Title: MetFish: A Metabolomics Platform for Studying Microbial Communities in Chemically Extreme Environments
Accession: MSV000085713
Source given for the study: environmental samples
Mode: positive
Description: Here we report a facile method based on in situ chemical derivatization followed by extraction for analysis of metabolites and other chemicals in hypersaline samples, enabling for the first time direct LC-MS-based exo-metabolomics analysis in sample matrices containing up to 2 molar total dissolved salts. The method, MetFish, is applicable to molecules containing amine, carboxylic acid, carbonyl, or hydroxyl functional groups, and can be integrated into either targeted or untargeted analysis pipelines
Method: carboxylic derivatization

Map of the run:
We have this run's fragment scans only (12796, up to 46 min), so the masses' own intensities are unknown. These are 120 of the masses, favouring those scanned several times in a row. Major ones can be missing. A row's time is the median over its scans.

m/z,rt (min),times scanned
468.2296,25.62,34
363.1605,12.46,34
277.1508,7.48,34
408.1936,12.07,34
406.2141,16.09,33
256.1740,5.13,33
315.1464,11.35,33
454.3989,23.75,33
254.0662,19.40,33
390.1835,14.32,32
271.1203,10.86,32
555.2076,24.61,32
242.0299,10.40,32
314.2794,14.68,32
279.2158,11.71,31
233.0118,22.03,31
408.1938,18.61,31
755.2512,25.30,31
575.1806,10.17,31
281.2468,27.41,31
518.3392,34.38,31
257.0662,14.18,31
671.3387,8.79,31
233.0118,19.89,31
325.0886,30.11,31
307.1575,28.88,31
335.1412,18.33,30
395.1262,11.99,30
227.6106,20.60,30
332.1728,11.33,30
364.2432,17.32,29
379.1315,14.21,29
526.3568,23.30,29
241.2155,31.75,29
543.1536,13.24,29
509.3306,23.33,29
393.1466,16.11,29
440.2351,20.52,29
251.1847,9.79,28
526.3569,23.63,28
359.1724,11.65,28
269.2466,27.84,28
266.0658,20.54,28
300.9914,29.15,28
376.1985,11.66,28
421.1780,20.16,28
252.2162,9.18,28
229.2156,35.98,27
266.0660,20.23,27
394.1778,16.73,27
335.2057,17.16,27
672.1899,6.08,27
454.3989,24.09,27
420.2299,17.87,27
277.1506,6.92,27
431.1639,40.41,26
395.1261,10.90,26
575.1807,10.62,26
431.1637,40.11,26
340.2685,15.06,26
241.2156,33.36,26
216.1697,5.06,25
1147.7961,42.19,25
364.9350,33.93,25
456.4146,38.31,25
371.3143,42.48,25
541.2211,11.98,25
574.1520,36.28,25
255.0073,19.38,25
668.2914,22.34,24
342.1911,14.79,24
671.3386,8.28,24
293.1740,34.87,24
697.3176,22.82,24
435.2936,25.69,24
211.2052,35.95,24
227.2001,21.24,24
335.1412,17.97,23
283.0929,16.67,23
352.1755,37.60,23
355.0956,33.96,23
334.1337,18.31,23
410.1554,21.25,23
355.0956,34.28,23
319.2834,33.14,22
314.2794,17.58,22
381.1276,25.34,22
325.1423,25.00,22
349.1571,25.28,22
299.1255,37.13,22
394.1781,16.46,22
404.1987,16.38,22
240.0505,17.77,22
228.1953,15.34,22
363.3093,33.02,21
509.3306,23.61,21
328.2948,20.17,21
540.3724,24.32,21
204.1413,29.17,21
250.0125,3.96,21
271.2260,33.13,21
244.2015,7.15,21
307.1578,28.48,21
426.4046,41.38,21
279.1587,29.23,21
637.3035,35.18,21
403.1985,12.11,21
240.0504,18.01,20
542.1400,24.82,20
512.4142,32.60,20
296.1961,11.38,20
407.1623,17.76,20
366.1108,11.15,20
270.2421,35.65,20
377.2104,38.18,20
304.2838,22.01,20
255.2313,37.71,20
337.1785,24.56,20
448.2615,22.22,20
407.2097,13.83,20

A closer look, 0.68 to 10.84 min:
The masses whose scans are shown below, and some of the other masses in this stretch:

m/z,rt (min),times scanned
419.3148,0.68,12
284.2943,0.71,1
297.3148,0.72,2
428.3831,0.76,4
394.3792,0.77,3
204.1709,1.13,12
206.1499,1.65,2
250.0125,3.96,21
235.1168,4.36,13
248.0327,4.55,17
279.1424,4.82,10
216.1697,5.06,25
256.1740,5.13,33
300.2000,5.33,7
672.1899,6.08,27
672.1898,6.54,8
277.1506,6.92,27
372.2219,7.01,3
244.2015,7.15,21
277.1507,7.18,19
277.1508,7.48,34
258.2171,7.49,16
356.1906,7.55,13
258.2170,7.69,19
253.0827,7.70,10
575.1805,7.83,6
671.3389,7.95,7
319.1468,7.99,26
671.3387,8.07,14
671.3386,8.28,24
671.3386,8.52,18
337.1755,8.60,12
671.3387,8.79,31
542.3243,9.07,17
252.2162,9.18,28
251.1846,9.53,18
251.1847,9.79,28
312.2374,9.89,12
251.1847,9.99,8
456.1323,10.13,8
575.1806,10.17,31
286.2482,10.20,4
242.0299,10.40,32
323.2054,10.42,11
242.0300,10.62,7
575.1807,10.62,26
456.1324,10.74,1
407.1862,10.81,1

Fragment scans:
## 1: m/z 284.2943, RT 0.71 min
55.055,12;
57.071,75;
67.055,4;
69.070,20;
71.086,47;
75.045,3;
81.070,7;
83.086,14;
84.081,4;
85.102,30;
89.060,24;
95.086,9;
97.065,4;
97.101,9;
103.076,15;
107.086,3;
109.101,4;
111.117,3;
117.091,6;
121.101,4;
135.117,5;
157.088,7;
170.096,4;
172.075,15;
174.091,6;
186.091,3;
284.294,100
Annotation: Composition C18H38NO+; not identified further. Confidence 1.00.
Peak assignments: 55.055 C4H7+ | 57.071 C4H9+ | 67.055 C5H7+ | 69.070 C5H9+ | 71.086 C5H11+ | 81.070 C6H9+ | 83.086 C6H11+ | 84.081 C5H10N+ | 85.102 C6H13+ (C12H25NO lost) | 95.086 C7H11+ | 97.065 C6H9O+ | 97.101 C7H13+ (C11H25NO lost) | 107.086 C8H11+ | 109.101 C8H13+ | 111.117 C8H15+ (C10H23NO lost) | 121.101 C9H13+ | 135.117 C10H15+ | 284.294 C18H38NO+ precursor

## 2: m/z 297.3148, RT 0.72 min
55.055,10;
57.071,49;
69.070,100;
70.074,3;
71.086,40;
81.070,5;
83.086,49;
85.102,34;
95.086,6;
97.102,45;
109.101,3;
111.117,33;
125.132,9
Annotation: Composition C20H41O+; not identified further. Confidence 1.00.
Peak assignments: 55.055 C4H7+ | 57.071 C4H9+ | 69.070 C5H9+ | 71.086 C5H11+ | 81.070 C6H9+ | 83.086 C6H11+ | 85.102 C6H13+ | 95.086 C7H11+ | 97.102 C7H13+ | 111.117 C8H15+ (C12H26O lost) | 125.132 C9H17+ (C11H24O lost)

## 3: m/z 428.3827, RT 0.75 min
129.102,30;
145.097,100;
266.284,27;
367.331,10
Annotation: Candidate ion formulas, none certain: C24H50N3O3+ 0.61. Top candidate: [M+H]+ of C24H49N3O3. Under C24H50N3O3+: fragments: 266.284 C18H36N+, 145.097 C6H13N2O2+, 129.102 C6H13N2O+.

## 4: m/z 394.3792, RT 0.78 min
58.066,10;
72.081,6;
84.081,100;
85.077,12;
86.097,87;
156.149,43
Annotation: Low-mass fragments fit 156.149 C8H18N3+, 86.097 C5H12N+, 85.077 C4H9N2+, 84.081 C5H10N+, 72.081 C4H10N+, 58.066 C3H8N+. Commonly read as 86.097 (leucine or isoleucine immonium), 84.081 (lysine or pipecolate immonium), though other structures fit. Candidate ion formulas, none certain: C24H48N3O+ 0.23.

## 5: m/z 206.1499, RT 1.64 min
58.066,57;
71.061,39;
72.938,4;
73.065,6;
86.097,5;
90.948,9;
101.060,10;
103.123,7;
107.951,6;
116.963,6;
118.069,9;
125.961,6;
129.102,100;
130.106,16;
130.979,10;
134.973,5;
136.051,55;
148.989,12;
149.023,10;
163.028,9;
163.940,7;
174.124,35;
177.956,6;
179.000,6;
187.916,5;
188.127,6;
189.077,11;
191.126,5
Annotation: Best ion formula, uncertain: C8H20N3O3+. This scan alone may not settle the call. Confidence 0.76.
Peak assignments: 58.066 C3H8N+ (C5H12N2O3 lost) | 71.061 C3H7N2+ (C5H13NO3 lost) | 73.065 C4H9O+ (C4H11N3O2 lost) | 86.097 C5H12N+ (C3H8N2O3 lost) | 101.060 C5H9O2+ (C3H11N3O lost) | 103.123 C5H15N2+ (C3H5NO3 lost) | 129.102 C6H13N2O+ (C2H7NO2 lost) | 174.124 C7H16N3O2+ (CH4O lost)

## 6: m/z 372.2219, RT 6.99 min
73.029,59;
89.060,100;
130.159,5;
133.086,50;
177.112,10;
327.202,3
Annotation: Likely formula C15H30O9 ([M+NH4]+, ion C15H34NO9+). Confidence 0.98. Class: Carboxylic acids and derivatives.
Peak assignments: 73.029 C3H5O2+ | 89.060 C4H9O2+ | 133.086 C6H13O3+ | 177.112 C8H17O4+ (C7H17NO5 lost)
Structure candidates for C15H30O9 [M+NH4]+, most likely first: O=COCCOCCOCCOCCOCCOCCOCCO (in silico) (0.22) | O=C(O)CCOCCOCCOCCOCCOCCOCCO (0.05) | something else (0.73)

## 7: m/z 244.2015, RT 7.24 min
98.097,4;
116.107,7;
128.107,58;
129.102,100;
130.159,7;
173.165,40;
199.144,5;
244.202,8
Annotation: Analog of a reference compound (CC=C(C)C(=O)NCCCNCCCCNC=O); mass difference -12.0000, -C. That gives C12H25N3O2 ([M+H]+).
Peak assignments: 98.097 C6H12N+ (C6H14N2O2 lost) | 116.107 C6H14NO+ (C6H12N2O lost) | 128.107 C7H14NO+ (C5H12N2O lost) | 129.102 C6H13N2O+ (C6H13NO lost) | 173.165 C9H21N2O+ (C3H5NO lost) | 199.144 C10H19N2O2+ (C2H7N lost) | 244.202 C12H26N3O2+ precursor

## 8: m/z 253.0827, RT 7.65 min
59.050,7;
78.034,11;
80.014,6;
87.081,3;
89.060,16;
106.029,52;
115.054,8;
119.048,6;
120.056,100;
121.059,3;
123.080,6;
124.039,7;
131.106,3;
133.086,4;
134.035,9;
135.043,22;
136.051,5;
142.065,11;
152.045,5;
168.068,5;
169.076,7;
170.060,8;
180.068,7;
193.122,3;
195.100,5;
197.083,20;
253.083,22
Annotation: Likely formula C12H8N6O ([M+H]+, ion C12H9N6O+). Confidence 0.93.
Peak assignments: 78.034 C5H4N+ (C7H5N5O lost) | 80.014 C4H2NO+ (C8H7N5 lost) | 106.029 C6H4NO+ (C6H5N5 lost) | 120.056 C6H6N3+ (C6H3N3O lost) | 134.035 C6H4N3O+ (C6H5N3 lost) | 135.043 C6H5N3O+• | 136.051 C6H6N3O+ (C6H3N3 lost) | 197.083 C11H9N4+ (CN2O lost) | 253.083 C12H9N6O+ precursor
Structure candidates for C12H8N6O [M+H]+, most likely first: 1-(benzotriazol-1-yloxy)benzotriazole, c1ccc2c(c1)nnn2On1nnc2ccccc21 (0.24) | 5-(2H-benzotriazol-5-yloxy)-2H-benzotriazole, c1cc2n[nH]nc2cc1Oc1ccc2n[nH]nc2c1 (0.05) | something else (0.71)

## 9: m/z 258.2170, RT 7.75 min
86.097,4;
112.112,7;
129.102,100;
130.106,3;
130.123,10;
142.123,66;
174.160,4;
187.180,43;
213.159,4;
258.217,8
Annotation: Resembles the [M+H]+ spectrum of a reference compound (CC=C(C)C(=O)NCCCNCCCCNC=O, m/z 256.2020); the precursor differs by +H2. Formula C13H27N3O2, [M+H]+. Reads as two more hydrogens (a reduced form).
Peak assignments: 112.112 C7H14N+ (C6H14N2O2 lost) | 129.102 C6H13N2O+ (C7H15NO lost) | 130.123 C7H16NO+ (C6H12N2O lost) | 142.123 C8H16NO+ (C5H12N2O lost) | 174.160 C8H20N3O+ (C5H8O lost) | 187.180 C10H23N2O+ (C3H5NO lost) | 213.159 C11H21N2O2+ (C2H7N lost) | 258.217 C13H28N3O2+ precursor

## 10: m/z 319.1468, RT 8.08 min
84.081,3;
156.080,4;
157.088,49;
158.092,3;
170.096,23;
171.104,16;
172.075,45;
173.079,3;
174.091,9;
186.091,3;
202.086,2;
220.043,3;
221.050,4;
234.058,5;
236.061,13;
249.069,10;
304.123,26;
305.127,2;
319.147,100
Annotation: Likely formula C17H22N2O2S ([M+H]+, ion C17H23N2O2S+). Confidence 0.97. Class: Naphthalenes.
Peak assignments: 84.081 C5H10N+ | 157.088 C11H11N+• | 170.096 C12H12N+ (C5H11NO2S lost) | 171.104 C12H13N+• | 172.075 C11H10NO+ (C6H13NOS lost) | 174.091 C11H12NO+ (C6H11NOS lost) | 186.091 C12H12NO+ (C5H11NOS lost) | 220.043 C11H10NO2S+ (C6H13N lost) | 234.058 C12H12NO2S+ (C5H11N lost) | 249.069 C12H13N2O2S+ (C5H10 lost) | 319.147 C17H23N2O2S+ precursor

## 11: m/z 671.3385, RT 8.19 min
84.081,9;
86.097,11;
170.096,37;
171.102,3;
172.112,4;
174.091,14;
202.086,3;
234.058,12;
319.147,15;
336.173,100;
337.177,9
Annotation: Composition C34H51N6O4S2+; not identified further. Confidence 1.00. Class: Naphthalenes.
Peak assignments: 84.081 C5H10N+ | 86.097 C5H12N+ | 170.096 C12H12N+ | 174.091 C11H12NO+ | 234.058 C12H12NO2S+ | 319.147 C15H21N5OS+•

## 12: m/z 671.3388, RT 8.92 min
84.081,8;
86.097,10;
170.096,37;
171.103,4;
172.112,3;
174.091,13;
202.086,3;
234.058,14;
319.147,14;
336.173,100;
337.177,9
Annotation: Composition C34H51N6O4S2+; not identified further. Confidence 1.00. Class: Naphthalenes.
Peak assignments: 84.081 C5H10N+ | 86.097 C5H12N+ | 170.096 C12H12N+ | 174.091 C11H12NO+ | 234.058 C12H12NO2S+ | 319.147 C15H21N5OS+•

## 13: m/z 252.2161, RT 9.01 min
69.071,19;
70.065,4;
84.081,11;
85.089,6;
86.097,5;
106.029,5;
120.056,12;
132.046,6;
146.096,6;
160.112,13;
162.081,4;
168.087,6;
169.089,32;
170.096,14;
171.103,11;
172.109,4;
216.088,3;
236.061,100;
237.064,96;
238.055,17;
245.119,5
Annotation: Composition C12H30NO4+; not identified further. This scan alone may not settle the call.

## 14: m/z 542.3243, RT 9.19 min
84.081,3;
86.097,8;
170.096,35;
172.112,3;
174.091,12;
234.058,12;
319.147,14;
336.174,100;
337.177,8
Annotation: Low-mass fragments fit 170.096 C12H12N+, 86.097 C5H12N+.

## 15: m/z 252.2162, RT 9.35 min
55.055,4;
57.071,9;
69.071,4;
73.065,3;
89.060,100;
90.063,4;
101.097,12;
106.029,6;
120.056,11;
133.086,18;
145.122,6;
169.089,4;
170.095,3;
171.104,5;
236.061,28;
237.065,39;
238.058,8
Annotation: Likely formula C12H26O4 ([M+NH4]+, ion C12H30NO4+). Confidence 0.94. Class: Organooxygen compounds.
Peak assignments: 57.071 C4H9+ | 89.060 C4H9O2+ | 101.097 C6H13O+ | 133.086 C6H13O3+
Structure candidates for C12H26O4 [M+NH4]+, most likely first: 1-[2-[2-(2-ethoxyethoxy)ethoxy]ethoxy]butane, CCCCOCCOCCOCCOCC (in silico) (0.09) | 2-[2-(2-hexoxyethoxy)ethoxy]ethanol, CCCCCCOCCOCCOCCO (0.03) | something else (0.88)

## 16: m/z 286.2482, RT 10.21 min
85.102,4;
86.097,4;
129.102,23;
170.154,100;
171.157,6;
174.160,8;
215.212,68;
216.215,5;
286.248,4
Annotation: Composition C15H32N3O2+; not identified further. Confidence 0.93.
Peak assignments: 85.102 C6H13+ | 129.102 C6H13N2O+ (C9H19NO lost) | 170.154 C10H20NO+ (C5H12N2O lost) | 174.160 C8H20N3O+ (C7H12O lost) | 215.212 C12H27N2O+ (C3H5NO lost) | 286.248 C15H32N3O2+ precursor

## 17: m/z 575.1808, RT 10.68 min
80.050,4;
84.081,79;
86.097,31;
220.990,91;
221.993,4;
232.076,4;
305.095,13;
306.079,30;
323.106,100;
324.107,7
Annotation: Low-mass fragments fit 86.097 C5H12N+, 84.081 C5H10N+. Commonly read as 86.097 (leucine or isoleucine immonium), 84.081 (lysine or pipecolate immonium), though other structures fit. Candidate ion formulas, none certain: C17H36N4NaO14S+ 0.16; C29H32N2NaO7S+ 0.13.

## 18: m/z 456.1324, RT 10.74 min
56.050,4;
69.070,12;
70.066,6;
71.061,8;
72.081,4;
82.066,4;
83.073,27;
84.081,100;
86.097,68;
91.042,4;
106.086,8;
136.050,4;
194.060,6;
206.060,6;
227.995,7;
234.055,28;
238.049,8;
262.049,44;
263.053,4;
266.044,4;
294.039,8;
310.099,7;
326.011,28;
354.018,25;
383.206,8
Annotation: Likely formula C21H21N5O5S ([M+H]+, ion C21H22N5O5S+). Confidence 0.88.
Peak assignments: 69.070 C5H9+ | 70.066 C4H8N+ | 71.061 C3H7N2+ | 72.081 C4H10N+ | 82.066 C5H8N+ | 84.081 C5H10N+ | 86.097 C5H12N+ | 106.086 C4H12NO2+ | 136.050 C6H6N3O+ | 262.049 C8H12N3O5S+ (C13H10N2 lost)

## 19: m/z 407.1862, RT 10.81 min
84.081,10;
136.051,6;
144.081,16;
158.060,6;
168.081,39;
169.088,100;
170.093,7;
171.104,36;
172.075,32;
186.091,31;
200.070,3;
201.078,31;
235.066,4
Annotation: Low-mass fragments fit 158.060 C10H8NO+, 144.081 C10H10N+, 84.081 C5H10N+.

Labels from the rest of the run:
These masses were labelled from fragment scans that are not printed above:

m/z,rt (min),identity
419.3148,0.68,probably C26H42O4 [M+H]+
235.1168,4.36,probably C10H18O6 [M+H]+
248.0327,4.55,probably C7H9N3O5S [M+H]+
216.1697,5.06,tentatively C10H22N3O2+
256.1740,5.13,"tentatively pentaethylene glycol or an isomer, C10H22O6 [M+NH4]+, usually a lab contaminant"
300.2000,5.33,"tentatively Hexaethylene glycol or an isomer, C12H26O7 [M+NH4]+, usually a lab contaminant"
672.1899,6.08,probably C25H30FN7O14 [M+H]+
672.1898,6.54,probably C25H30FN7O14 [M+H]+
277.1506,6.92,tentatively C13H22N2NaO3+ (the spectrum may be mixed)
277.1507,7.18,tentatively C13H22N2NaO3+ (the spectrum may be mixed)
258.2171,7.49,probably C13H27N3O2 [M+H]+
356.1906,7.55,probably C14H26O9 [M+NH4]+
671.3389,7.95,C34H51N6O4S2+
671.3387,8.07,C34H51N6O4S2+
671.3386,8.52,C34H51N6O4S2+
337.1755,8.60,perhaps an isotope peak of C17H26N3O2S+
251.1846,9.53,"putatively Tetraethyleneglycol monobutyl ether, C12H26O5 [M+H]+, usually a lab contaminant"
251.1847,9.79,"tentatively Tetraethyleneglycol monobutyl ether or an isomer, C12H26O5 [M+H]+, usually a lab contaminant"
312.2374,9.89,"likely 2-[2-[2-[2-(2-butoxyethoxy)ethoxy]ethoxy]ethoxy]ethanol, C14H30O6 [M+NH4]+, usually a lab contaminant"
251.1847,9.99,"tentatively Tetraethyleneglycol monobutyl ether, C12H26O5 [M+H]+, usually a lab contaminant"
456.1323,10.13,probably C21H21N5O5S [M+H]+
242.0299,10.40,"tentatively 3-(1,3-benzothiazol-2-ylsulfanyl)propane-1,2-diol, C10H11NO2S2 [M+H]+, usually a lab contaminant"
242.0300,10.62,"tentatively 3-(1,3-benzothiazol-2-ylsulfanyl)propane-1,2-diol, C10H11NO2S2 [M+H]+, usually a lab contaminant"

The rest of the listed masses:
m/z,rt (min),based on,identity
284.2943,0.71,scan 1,C18H38NO+
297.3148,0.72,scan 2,C20H41O+
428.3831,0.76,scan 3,unknown
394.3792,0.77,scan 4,unknown
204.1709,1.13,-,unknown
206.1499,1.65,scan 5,tentatively C8H20N3O3+
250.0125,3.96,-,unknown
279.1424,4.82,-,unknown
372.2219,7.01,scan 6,probably C15H30O9 [M+NH4]+
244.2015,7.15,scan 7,probably C12H25N3O2 [M+H]+
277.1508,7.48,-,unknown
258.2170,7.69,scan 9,probably C13H27N3O2 [M+H]+
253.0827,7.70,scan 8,probably C12H8N6O [M+H]+
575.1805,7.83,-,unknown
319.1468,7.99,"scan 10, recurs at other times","probably C17H22N2O2S [M+H]+ (perhaps background, or a peak's tail)"
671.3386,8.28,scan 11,C34H51N6O4S2+
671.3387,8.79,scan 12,C34H51N6O4S2+
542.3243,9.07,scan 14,unknown
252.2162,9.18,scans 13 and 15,probably C12H26O4 [M+NH4]+
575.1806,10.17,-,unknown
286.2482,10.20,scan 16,C15H32N3O2+
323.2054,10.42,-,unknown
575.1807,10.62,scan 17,unknown
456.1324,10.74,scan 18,probably C21H21N5O5S [M+H]+
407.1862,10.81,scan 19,unknown